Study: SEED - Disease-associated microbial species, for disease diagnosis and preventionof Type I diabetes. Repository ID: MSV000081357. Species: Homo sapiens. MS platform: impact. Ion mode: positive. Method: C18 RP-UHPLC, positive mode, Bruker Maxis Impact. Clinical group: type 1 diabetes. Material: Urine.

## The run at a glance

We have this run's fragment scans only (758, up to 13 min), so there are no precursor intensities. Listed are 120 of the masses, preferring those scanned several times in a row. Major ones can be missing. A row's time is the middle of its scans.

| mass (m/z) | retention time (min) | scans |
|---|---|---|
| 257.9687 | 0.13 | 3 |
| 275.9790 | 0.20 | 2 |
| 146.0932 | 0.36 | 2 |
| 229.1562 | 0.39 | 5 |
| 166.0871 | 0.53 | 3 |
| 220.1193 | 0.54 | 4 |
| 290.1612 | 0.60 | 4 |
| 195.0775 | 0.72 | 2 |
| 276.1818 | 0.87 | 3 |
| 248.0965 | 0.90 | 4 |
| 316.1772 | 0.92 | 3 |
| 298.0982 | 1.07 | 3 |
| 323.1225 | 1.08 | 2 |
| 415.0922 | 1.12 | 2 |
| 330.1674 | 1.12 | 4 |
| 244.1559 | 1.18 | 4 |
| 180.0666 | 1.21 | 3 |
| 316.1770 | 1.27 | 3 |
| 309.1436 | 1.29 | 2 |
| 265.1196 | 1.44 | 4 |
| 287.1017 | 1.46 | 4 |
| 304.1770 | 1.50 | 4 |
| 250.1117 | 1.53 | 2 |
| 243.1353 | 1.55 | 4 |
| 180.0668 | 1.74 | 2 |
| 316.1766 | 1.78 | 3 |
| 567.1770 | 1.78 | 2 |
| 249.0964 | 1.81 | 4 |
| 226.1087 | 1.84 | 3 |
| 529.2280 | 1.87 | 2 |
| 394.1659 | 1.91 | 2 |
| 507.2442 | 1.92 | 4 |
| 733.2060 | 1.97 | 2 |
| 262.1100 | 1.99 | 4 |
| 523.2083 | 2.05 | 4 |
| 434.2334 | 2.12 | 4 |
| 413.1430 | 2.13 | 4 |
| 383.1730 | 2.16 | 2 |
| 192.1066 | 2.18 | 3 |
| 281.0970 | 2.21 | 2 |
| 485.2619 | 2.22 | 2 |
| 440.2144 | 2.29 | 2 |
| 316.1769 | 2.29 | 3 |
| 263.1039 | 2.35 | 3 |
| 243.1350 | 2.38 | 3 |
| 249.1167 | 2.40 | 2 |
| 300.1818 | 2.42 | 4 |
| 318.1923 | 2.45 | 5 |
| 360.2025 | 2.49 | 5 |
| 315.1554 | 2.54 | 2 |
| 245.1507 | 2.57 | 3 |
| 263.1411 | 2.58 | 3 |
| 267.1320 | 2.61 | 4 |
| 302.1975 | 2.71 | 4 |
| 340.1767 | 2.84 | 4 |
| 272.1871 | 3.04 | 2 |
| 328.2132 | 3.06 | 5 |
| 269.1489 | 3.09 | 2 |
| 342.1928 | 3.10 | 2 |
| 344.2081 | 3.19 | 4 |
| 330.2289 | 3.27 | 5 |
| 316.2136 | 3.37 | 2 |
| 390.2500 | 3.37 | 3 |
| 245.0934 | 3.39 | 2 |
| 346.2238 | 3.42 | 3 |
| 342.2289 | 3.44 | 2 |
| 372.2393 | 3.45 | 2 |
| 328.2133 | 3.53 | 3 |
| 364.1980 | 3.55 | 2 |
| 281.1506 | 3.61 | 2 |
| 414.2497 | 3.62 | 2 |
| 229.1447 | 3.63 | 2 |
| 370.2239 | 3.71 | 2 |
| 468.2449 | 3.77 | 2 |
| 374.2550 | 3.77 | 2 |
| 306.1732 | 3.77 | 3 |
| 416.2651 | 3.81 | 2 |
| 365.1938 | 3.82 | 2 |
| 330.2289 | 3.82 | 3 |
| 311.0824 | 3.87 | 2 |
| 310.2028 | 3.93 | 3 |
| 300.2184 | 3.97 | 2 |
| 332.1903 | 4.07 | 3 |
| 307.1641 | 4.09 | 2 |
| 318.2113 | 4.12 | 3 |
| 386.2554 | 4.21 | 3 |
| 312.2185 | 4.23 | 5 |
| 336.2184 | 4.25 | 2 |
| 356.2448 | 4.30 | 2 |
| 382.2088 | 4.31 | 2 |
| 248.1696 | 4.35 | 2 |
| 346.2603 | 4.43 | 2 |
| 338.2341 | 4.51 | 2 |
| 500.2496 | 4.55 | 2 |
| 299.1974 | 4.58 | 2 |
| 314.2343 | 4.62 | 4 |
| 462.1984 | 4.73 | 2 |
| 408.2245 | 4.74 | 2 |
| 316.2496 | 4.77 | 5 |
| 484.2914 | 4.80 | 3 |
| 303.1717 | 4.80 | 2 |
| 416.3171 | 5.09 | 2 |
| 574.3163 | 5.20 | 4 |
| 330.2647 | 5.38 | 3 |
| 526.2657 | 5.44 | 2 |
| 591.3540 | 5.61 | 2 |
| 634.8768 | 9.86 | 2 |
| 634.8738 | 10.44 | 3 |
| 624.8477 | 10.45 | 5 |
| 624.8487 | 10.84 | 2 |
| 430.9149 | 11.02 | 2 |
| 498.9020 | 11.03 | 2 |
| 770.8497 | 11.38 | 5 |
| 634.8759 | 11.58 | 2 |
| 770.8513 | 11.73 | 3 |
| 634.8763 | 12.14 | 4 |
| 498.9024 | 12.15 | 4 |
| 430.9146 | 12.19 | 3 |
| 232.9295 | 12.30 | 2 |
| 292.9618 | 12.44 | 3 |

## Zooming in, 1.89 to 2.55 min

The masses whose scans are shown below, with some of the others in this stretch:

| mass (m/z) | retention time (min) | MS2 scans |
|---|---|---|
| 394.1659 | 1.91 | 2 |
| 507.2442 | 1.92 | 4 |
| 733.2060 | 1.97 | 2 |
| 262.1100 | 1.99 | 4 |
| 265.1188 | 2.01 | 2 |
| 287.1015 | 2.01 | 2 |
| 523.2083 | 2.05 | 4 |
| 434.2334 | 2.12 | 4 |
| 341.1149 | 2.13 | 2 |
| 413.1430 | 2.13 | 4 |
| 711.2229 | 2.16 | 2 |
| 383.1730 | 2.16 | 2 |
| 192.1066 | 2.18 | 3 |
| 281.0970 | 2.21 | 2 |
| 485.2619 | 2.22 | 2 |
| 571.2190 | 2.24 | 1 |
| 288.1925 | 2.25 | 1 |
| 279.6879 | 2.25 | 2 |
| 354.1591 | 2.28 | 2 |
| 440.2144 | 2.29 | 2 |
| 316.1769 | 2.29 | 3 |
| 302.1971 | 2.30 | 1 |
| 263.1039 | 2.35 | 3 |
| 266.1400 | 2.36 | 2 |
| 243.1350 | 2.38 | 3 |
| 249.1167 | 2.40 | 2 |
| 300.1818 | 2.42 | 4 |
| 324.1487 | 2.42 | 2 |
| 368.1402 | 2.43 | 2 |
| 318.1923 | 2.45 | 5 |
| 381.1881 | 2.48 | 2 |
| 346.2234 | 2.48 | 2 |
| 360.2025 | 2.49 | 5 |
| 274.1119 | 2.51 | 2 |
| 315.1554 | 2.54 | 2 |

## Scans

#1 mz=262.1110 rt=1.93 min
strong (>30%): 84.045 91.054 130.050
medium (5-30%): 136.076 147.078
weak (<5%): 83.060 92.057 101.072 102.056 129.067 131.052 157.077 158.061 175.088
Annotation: Small ions: 130.050 C5H8NO3+, 91.054 C7H7+, 84.045 C4H6NO+. Often a marker: 91.054 (benzyl or tropylium), 84.045 (glutamate or glutamine fragment); isomers are possible. Tentative formulas, best first: C11H20NO4S+ 0.19. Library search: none.

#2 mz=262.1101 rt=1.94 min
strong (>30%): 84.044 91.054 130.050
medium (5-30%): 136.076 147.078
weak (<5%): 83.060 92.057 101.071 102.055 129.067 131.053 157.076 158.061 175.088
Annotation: Small ions: 130.050 C5H8NO3+, 91.054 C7H7+, 84.044 C4H6NO+. Often a marker: 91.054 (benzyl or tropylium), 84.044 (glutamate or glutamine fragment); isomers are possible. No confident formula. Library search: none.

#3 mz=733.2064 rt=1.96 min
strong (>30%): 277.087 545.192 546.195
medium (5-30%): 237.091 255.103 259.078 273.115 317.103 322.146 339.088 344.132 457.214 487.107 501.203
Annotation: Tentative formulas, best first: C40H33N2O12+ 0.09. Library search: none.

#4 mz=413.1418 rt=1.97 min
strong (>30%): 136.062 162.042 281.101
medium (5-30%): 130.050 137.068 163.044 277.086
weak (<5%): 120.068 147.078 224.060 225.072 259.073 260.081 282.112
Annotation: Formula C15H20N6O8, ion [M+H]+. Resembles N6-Threonylcarbamoyladenosine (CC(O)C(NC(=O)Nc1ncnc2c1ncn2C1OC(CO)C(O)C1O)C(=O)O) but not peak for peak; possibly an isomer. Class: Nucleosides, nucleotides, and analogues > Purine nucleosides.
Peak formulas, by exact mass: 136.062: C5H6N5+ | 162.042: C6H4N5O+ | 281.101: C10H13N6O4+

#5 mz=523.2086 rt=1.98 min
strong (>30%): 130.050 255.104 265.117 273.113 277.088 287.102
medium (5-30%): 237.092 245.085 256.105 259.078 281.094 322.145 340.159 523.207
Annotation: Small ions: 130.050 C5H8NO3+. No confident formula. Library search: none.

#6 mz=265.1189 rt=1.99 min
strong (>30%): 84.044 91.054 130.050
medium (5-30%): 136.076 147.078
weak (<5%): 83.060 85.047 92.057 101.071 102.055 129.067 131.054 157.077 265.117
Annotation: [M+H]+ of Phenylacetylglutamine (C13H16N2O4); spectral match. NC(=O)CCC(NC(=O)Cc1ccccc1)C(=O)O. Belongs to Organic acids and derivatives > Carboxylic acids and derivatives.
Peak formulas, by exact mass: 83.060: C4H7N2+ | 84.044: C4H6NO+ | 91.054: C7H7+ benzyl/tropylium | 101.071: C4H9N2O+ | 102.055: C4H8NO2+ | 129.067: C5H9N2O2+ | 130.050: C5H8NO3+ (piece *C(CCC(N)=O)C(=O)O) | 136.076: C8H10NO+ (piece *NC(=O)Cc1ccccc1) | 147.078: C5H11N2O3+ (piece *NC(CCC(N)=O)C(=O)O) | 265.117: C13H17N2O4+ precursor

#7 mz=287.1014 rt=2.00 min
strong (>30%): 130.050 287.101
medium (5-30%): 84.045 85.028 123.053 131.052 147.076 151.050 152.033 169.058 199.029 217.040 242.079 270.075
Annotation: Elutes with scan 6, and the two masses fit one molecule, C13H16N2O4, as [M+H]+ there and [M+Na]+ here. The ion is then C13H16N2NaO4+.
Peak formulas, by exact mass: 84.045: C4H6NO+ | 85.028: C4H5O2+ | 123.053: C4H8N2NaO+ | 130.050: C5H8NO3+ | 147.076: C5H11N2O3+ | 151.050: C7H7N2O2+ | 169.058: C5H10N2NaO3+ | 242.079: C12H13NNaO3+ loss of CH3NO | 270.075: C13H13NNaO4+ loss of NH3 | 287.101: C13H16N2NaO4+ precursor
Ranked candidates for C13H16N2O4 [M+Na]+: Phenylacetylglutamine, NC(=O)CCC(NC(=O)Cc1ccccc1)C(=O)O 45% | not listed 55%

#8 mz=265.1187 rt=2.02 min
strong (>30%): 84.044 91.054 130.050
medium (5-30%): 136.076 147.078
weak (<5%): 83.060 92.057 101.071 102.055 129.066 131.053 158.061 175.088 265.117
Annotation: Putatively Phenylacetylglutamine (C13H16N2O4, [M+H]+): C(=O)(O)C(CCC(N)=O)NC(=O)Cc1ccccc1. (Carboxylic acids and derivatives).
Peak formulas, by exact mass: 83.060: C4H7N2+ | 84.044: C4H6NO+ | 91.054: C7H7+ benzyl/tropylium | 101.071: C4H9N2O+ | 102.055: C4H8NO2+ | 129.066: C5H9N2O2+ | 130.050: C5H8NO3+ (piece *C(CCC(N)=O)C(=O)O) | 136.076: C8H10NO+ (piece *NC(=O)Cc1ccccc1) | 147.078: C5H11N2O3+ (piece *NC(CCC(N)=O)C(=O)O) | 265.117: C13H17N2O4+ precursor

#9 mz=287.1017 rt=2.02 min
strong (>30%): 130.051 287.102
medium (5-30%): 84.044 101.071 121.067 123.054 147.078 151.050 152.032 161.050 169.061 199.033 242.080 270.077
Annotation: Elutes with scan 6, and together they fit one molecule, C13H16N2O4, as [M+H]+ there and [M+Na]+ here. That would make the ion C13H16N2NaO4+.
Peak formulas, by exact mass: 84.044: C4H6NO+ | 101.071: C4H9N2O+ | 123.054: C4H8N2NaO+ | 130.051: C5H8NO3+ | 151.050: C7H7N2O2+ | 152.032: C5H7NNaO3+ | 169.061: C7H9N2O3+ | 242.080: C12H13NNaO3+ loss of CH3NO | 287.102: C13H16N2NaO4+ precursor
Ranked candidates for C13H16N2O4 [M+Na]+: Phenylacetylglutamine, NC(=O)CCC(NC(=O)Cc1ccccc1)C(=O)O 44% | not listed 56%

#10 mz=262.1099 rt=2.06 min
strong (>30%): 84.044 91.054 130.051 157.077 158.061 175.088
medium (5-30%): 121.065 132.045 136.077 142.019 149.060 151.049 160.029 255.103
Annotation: Small ions: 157.077 C10H9N2+, 136.077 C8H10NO+, 130.051 C5H8NO3+, 121.065 C8H9O+, 91.054 C7H7+, 84.044 C4H6NO+. Often a marker: 91.054 (benzyl or tropylium), 84.044 (glutamate or glutamine fragment); isomers are possible. No confident formula. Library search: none.

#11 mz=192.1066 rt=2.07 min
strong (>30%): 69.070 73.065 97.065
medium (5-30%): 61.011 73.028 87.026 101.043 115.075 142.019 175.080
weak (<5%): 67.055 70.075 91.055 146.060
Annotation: Ion formula C8H18NO2S+; adduct and structure open. (p = 0.93).
Peak formulas, by exact mass: 61.011: C2H5S+ | 69.070: C5H9+ | 73.028: C3H5O2+ | 73.065: C4H9O+ | 87.026: C4H7S+ | 91.055: C7H7+ | 97.065: C6H9O+ | 101.043: C5H9S+ loss of C3H9NO2 | 115.075: C6H11O2+ loss of C2H7NS | 175.080: C8H15O2S+ loss of NH3

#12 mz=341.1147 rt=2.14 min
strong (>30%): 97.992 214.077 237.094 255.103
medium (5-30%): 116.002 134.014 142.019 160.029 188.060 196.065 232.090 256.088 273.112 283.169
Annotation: Likely metal adduct ion. (p = 0.54)

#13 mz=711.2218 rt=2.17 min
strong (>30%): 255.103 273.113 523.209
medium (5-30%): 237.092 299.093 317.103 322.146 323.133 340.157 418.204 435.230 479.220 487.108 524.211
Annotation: Tentative formulas, best first: C38H35N2O12+ 0.09. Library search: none.

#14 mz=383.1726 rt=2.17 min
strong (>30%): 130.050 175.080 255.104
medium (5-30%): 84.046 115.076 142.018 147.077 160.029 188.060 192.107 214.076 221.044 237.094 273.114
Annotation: Small ions: 130.050 C5H8NO3+, 115.076 C6H11O2+. No confident formula. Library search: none.

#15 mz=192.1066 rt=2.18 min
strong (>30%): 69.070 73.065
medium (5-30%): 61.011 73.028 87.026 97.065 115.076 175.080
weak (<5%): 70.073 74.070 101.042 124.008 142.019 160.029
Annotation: Ion formula C8H18NO2S+; adduct and structure open. (p = 0.93).
Peak formulas, by exact mass: 61.011: C2H5S+ | 69.070: C5H9+ | 73.028: C3H5O2+ | 73.065: C4H9O+ | 87.026: C4H7S+ | 97.065: C6H9O+ | 101.042: C5H9S+ loss of C3H9NO2 | 115.076: C6H11O2+ loss of C2H7NS | 175.080: C8H15O2S+ loss of NH3

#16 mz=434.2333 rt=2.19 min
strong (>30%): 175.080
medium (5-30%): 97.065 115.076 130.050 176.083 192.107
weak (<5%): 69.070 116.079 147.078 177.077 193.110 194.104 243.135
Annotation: Small ions: 130.050 C5H8NO3+, 115.076 C6H11O2+. Tentative formulas, best first: C19H36N3O6S+ 0.17. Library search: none.

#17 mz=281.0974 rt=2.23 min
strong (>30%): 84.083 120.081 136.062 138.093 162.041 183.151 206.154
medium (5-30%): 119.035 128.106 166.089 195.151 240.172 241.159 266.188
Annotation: Small ions: 138.093 C8H12NO+. No confident formula. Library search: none.

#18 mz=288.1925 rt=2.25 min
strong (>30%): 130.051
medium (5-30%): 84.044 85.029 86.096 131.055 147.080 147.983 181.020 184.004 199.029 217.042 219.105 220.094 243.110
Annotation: Best ion formula, uncertain: C13H26N3O4+. (p = 0.59). Likely class: Carboxylic acids and derivatives.
Peak formulas, by exact mass: 84.044: C4H6NO+ | 85.029: C4H5O2+ | 86.096: C5H12N+ | 130.051: C5H8NO3+ | 147.080: C8H9N3+•
Ranked candidates for C13H25N3O4 [M+H]+: NCCCCCCCC(=O)NC(CCC(N)=O)C(=O)O (in silico) 5% | 5-amino-2-(heptan-2-ylcarbamoylamino)-5-oxopentanoic acid, CCCCCC(C)NC(=O)NC(CCC(N)=O)C(=O)O 3% | not listed 92%

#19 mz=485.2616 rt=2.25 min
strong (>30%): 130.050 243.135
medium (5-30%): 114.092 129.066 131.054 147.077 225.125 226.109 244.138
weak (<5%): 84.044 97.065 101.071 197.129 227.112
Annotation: Best ion formula, uncertain: C22H37N4O8+. (p = 0.83). Likely class: Carboxylic acids and derivatives.
Peak formulas, by exact mass: 114.092: C6H12NO+ | 129.066: C5H9N2O2+ | 130.050: C5H8NO3+ | 147.077: C5H11N2O3+ | 225.125: C11H17N2O3+ | 226.109: C11H16NO4+ | 243.135: C11H19N2O4+

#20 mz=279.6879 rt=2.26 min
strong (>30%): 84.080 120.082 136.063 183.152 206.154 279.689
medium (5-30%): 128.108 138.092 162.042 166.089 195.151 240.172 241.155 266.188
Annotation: No confident formula. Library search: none.

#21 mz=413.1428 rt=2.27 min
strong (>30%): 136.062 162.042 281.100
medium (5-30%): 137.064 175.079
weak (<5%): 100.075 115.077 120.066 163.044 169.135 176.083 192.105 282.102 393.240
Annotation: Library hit: N6-Threonylcarbamoyladenosine; C15H20N6O8; [M+H]+; CC(O)C(NC(=O)Nc1ncnc2c1ncn2C1OC(CO)C(O)C1O)C(=O)O. Belongs to Nucleosides, nucleotides, and analogues > Purine nucleosides.
Peak formulas, by exact mass: 120.066: C4H10NO3+ (piece *NC(C(=O)O)C(C)O) | 136.062: C5H6N5+ protonated adenine | 162.042: C6H4N5O+ | 281.100: C10H13N6O4+ (piece *n1cnc2c(NC(=O)NC(C(=O)O)C(C)O)ncnc21)

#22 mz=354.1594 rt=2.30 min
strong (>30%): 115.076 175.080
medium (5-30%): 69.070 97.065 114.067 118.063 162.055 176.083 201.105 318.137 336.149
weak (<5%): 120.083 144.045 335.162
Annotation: Best ion formula, uncertain: C14H28NO7S+. (p = 0.73).
Peak formulas, by exact mass: 69.070: C5H9+ | 97.065: C6H9O+ | 115.076: C6H11O2+ | 144.045: C9H6NO+ | 162.055: C9H8NO2+ | 175.080: C8H15O2S+ | 318.137: C14H24NO5S+ loss of 2 H2O | 336.149: C14H26NO6S+ loss of H2O

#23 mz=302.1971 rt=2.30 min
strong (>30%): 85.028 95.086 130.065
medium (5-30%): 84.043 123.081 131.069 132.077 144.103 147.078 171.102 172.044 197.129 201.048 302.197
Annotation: Best ion formula, uncertain: C15H28NO5+. (p = 0.84).
Peak formulas, by exact mass: 85.028: C4H5O2+ | 95.086: C7H11+ | 123.081: C8H11O+ | 130.065: C9H8N+ | 144.103: C7H14NO2+ | 171.102: C9H15O3+ | 302.197: C15H28NO5+ precursor

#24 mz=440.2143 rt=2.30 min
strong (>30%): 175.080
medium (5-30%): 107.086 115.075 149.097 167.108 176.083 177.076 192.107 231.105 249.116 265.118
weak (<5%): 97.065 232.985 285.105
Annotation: Small ions: 149.097 C10H13O+, 107.086 C8H11+. No confident formula. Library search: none.

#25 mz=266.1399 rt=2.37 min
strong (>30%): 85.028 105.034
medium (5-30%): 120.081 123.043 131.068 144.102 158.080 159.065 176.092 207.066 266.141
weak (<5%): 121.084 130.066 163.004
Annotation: Ion formula C14H20NO4+; adduct and structure open. (p = 1.00). Likely class: Benzene and substituted derivatives.
Peak formulas, by exact mass: 85.028: C4H5O2+ | 105.034: C7H5O+ | 120.081: C8H10N+ | 130.066: C9H8N+ | 144.102: C7H14NO2+ | 159.065: C7H11O4+ | 176.092: C7H14NO4+ loss of C7H6 | 207.066: C11H11O4+ loss of C3H9N | 266.141: C14H20NO4+ precursor

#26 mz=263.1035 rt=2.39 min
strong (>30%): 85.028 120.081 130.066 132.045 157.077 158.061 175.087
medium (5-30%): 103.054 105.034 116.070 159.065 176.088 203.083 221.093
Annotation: Likely formula C13H14N2O4 ([M+H]+, ion C13H15N2O4+). (p = 0.97).
Peak formulas, by exact mass: 85.028: C4H5O2+ | 103.054: C8H7+ | 105.034: C7H5O+ | 116.070: C5H10NO2+ | 120.081: C8H10N+ | 130.066: C9H8N+ | 132.045: C8H6NO+ | 157.077: C10H9N2+ | 158.061: C10H8NO+ | 175.087: C10H11N2O+ loss of C3H4O3 | 203.083: C11H11N2O2+ loss of C2H4O2 | 221.093: C11H13N2O3+ loss of C2H2O

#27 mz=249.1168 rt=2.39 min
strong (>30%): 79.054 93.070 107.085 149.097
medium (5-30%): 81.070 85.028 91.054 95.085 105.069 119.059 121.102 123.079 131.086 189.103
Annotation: Small ions: 131.086 C10H11+, 121.102 C9H13+, 107.085 C8H11+, 93.070 C7H9+, 91.054 C7H7+, 85.028 C4H5O2+, 81.070 C6H9+. Often a marker: 91.054 (benzyl or tropylium); isomers are possible. No confident formula. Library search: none.

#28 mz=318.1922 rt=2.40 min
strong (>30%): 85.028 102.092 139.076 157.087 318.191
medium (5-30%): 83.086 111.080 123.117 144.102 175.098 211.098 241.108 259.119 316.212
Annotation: [M+H]+ of CAR 8:1;O2, C15H27NO6 (rule-based lipid annotation).
Peak formulas, by exact mass: 83.086: C6H11+ | 85.028: C4H5O2+ | 102.092: C5H12NO+ | 111.080: C7H11O+ | 123.117: C9H15+ | 139.076: C8H11O2+ | 144.102: C7H14NO2+ | 157.087: C8H13O3+ | 175.098: C8H15O4+ | 241.108: C12H17O5+ | 259.119: C12H19O6+ loss of C3H9N | 318.191: C15H28NO6+ precursor

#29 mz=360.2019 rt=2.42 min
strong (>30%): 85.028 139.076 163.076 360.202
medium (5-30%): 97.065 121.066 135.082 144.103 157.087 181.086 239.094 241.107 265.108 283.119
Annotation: Likely formula C17H29NO7 ([M+H]+, ion C17H30NO7+). (p = 0.86). Likely class: Fatty Acyls.
Peak formulas, by exact mass: 85.028: C4H5O2+ | 97.065: C6H9O+ | 121.066: C8H9O+ | 135.082: C9H11O+ | 139.076: C8H11O2+ | 144.103: C7H14NO2+ | 157.087: C8H13O3+ | 163.076: C10H11O2+ | 181.086: C10H13O3+ | 241.107: C12H17O5+ | 265.108: C14H17O5+ | 283.119: C14H19O6+ | 360.202: C17H30NO7+ precursor

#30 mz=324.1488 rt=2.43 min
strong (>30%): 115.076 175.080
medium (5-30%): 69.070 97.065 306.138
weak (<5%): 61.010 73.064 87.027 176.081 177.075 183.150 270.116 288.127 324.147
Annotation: Tentative formulas, best first: C13H26NO6S+ 0.61. The first would be C13H25NO6S as [M+H]+. Under C13H26NO6S+: fragments: 306.138 C13H24NO5S+, 177.075 C11H13S+, 175.080 C8H15O2S+, 115.076 C6H11O2+, 97.065 C6H9O+, 73.064 C4H9O+, 69.070 C5H9+. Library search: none.

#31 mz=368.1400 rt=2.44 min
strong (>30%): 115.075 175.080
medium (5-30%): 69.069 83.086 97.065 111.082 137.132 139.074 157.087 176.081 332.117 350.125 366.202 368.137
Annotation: Small ions: 157.087 C8H13O3+, 137.132 C10H17+, 83.086 C6H11+, 69.069 C5H9+. No confident formula. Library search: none.

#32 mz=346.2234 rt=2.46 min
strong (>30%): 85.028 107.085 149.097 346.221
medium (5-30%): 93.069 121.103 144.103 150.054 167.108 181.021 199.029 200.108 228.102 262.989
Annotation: acylcarnitine; CAR 10:1;O2; C17H31NO6; [M+H]+. The places of the oxygens and of any double bond are not determined.
Peak formulas, by exact mass: 85.028: C4H5O2+ | 107.085: C8H11+ | 144.103: C7H14NO2+ | 149.097: C10H13O+ | 167.108: C10H15O2+ | 346.221: C17H32NO6+ precursor

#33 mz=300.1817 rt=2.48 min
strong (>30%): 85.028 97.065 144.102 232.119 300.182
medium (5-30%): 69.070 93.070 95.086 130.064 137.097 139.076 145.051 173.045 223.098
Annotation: Level 3: CAR 8:2;O | C15H25NO5 | [M+H]+.
Peak formulas, by exact mass: 69.070: C5H9+ | 85.028: C4H5O2+ | 93.070: C7H9+ | 95.086: C7H11+ | 97.065: C6H9O+ | 137.097: C9H13O+ | 139.076: C8H11O2+ | 144.102: C7H14NO2+ | 145.051: C6H9O4+ | 173.045: C7H9O5+ | 223.098: C12H15O4+ | 232.119: C10H18NO5+ loss of C5H8 | 300.182: C15H26NO5+ precursor

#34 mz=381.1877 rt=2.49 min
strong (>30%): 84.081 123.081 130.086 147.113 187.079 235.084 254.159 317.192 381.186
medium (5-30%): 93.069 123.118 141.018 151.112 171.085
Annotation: Small ions: 147.113 C6H15N2O2+, 123.118 C9H15+, 84.081 C5H10N+. Often a marker: 84.081 (lysine or pipecolate immonium); isomers are possible. No confident formula. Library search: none.

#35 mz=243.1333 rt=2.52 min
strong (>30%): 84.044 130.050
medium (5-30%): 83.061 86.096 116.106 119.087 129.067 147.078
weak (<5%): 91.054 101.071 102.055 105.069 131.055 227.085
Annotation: Likely formula C11H18N2O4 ([M+H]+, ion C11H19N2O4+). (p = 0.95). Likely class: Carboxylic acids and derivatives.
Peak formulas, by exact mass: 83.061: C4H7N2+ | 84.044: C4H6NO+ | 86.096: C5H12N+ | 102.055: C4H8NO2+ | 105.069: C8H9+ | 116.106: C6H14NO+ | 119.087: C9H11+ | 129.067: C5H9N2O2+ | 130.050: C5H8NO3+ | 147.078: C5H11N2O3+ loss of C6H8O
Ranked candidates for C11H18N2O4 [M+H]+: 5-amino-2-(hex-2-enoylamino)-5-oxopentanoic acid, CCCC=CC(=O)NC(CCC(N)=O)C(=O)O (in silico) 19% | not listed 81%

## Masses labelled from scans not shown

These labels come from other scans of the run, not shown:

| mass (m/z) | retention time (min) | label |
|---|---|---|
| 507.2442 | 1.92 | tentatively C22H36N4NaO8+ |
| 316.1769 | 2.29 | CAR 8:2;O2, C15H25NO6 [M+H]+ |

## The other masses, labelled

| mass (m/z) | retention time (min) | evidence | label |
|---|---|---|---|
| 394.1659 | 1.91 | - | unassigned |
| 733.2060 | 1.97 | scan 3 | unassigned |
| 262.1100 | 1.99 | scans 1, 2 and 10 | unassigned |
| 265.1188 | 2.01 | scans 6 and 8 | putatively Phenylacetylglutamine, C13H16N2O4 [M+H]+ |
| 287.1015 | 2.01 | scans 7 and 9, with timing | probably [M+Na]+ of the molecule that gives 265.1188 (putatively Phenylacetylglutamine) |
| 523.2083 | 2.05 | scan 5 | unassigned |
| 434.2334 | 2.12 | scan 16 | unassigned |
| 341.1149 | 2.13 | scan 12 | probably a metal adduct ion |
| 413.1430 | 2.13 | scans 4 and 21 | putatively N6-Threonylcarbamoyladenosine, C15H20N6O8 [M+H]+ |
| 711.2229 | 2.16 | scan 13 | unassigned |
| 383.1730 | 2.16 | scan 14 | unassigned |
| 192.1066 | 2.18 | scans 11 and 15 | C8H18NO2S+ |
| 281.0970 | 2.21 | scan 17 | unassigned |
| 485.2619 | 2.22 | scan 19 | tentatively C22H37N4O8+ |
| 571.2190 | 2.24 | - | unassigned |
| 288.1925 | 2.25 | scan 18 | tentatively C13H26N3O4+ |
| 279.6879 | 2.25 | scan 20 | unassigned |
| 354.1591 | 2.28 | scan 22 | tentatively C14H28NO7S+ |
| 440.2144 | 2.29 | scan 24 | unassigned |
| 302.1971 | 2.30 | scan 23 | tentatively C15H28NO5+ |
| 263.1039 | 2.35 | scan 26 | probably C13H14N2O4 [M+H]+ |
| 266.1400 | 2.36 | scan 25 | C14H20NO4+ |
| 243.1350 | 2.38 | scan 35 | probably C11H18N2O4 [M+H]+ |
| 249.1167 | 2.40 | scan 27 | unassigned |
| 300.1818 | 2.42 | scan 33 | CAR 8:2;O, C15H25NO5 [M+H]+ |
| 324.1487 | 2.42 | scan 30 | unassigned |
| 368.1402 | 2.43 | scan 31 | unassigned |
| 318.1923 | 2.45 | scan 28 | CAR 8:1;O2, C15H27NO6 [M+H]+ |
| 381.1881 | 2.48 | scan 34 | unassigned |
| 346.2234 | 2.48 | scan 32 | CAR 10:1;O2, C17H31NO6 [M+H]+ |
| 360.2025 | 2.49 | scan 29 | probably C17H29NO7 [M+H]+ |
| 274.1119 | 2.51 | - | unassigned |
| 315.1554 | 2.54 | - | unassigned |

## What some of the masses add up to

- At 2.01 min, 2 masses probably come from one molecule, putatively Phenylacetylglutamine (C13H16N2O4): 265.1188 [M+H]+ and 287.1015 [M+Na]+.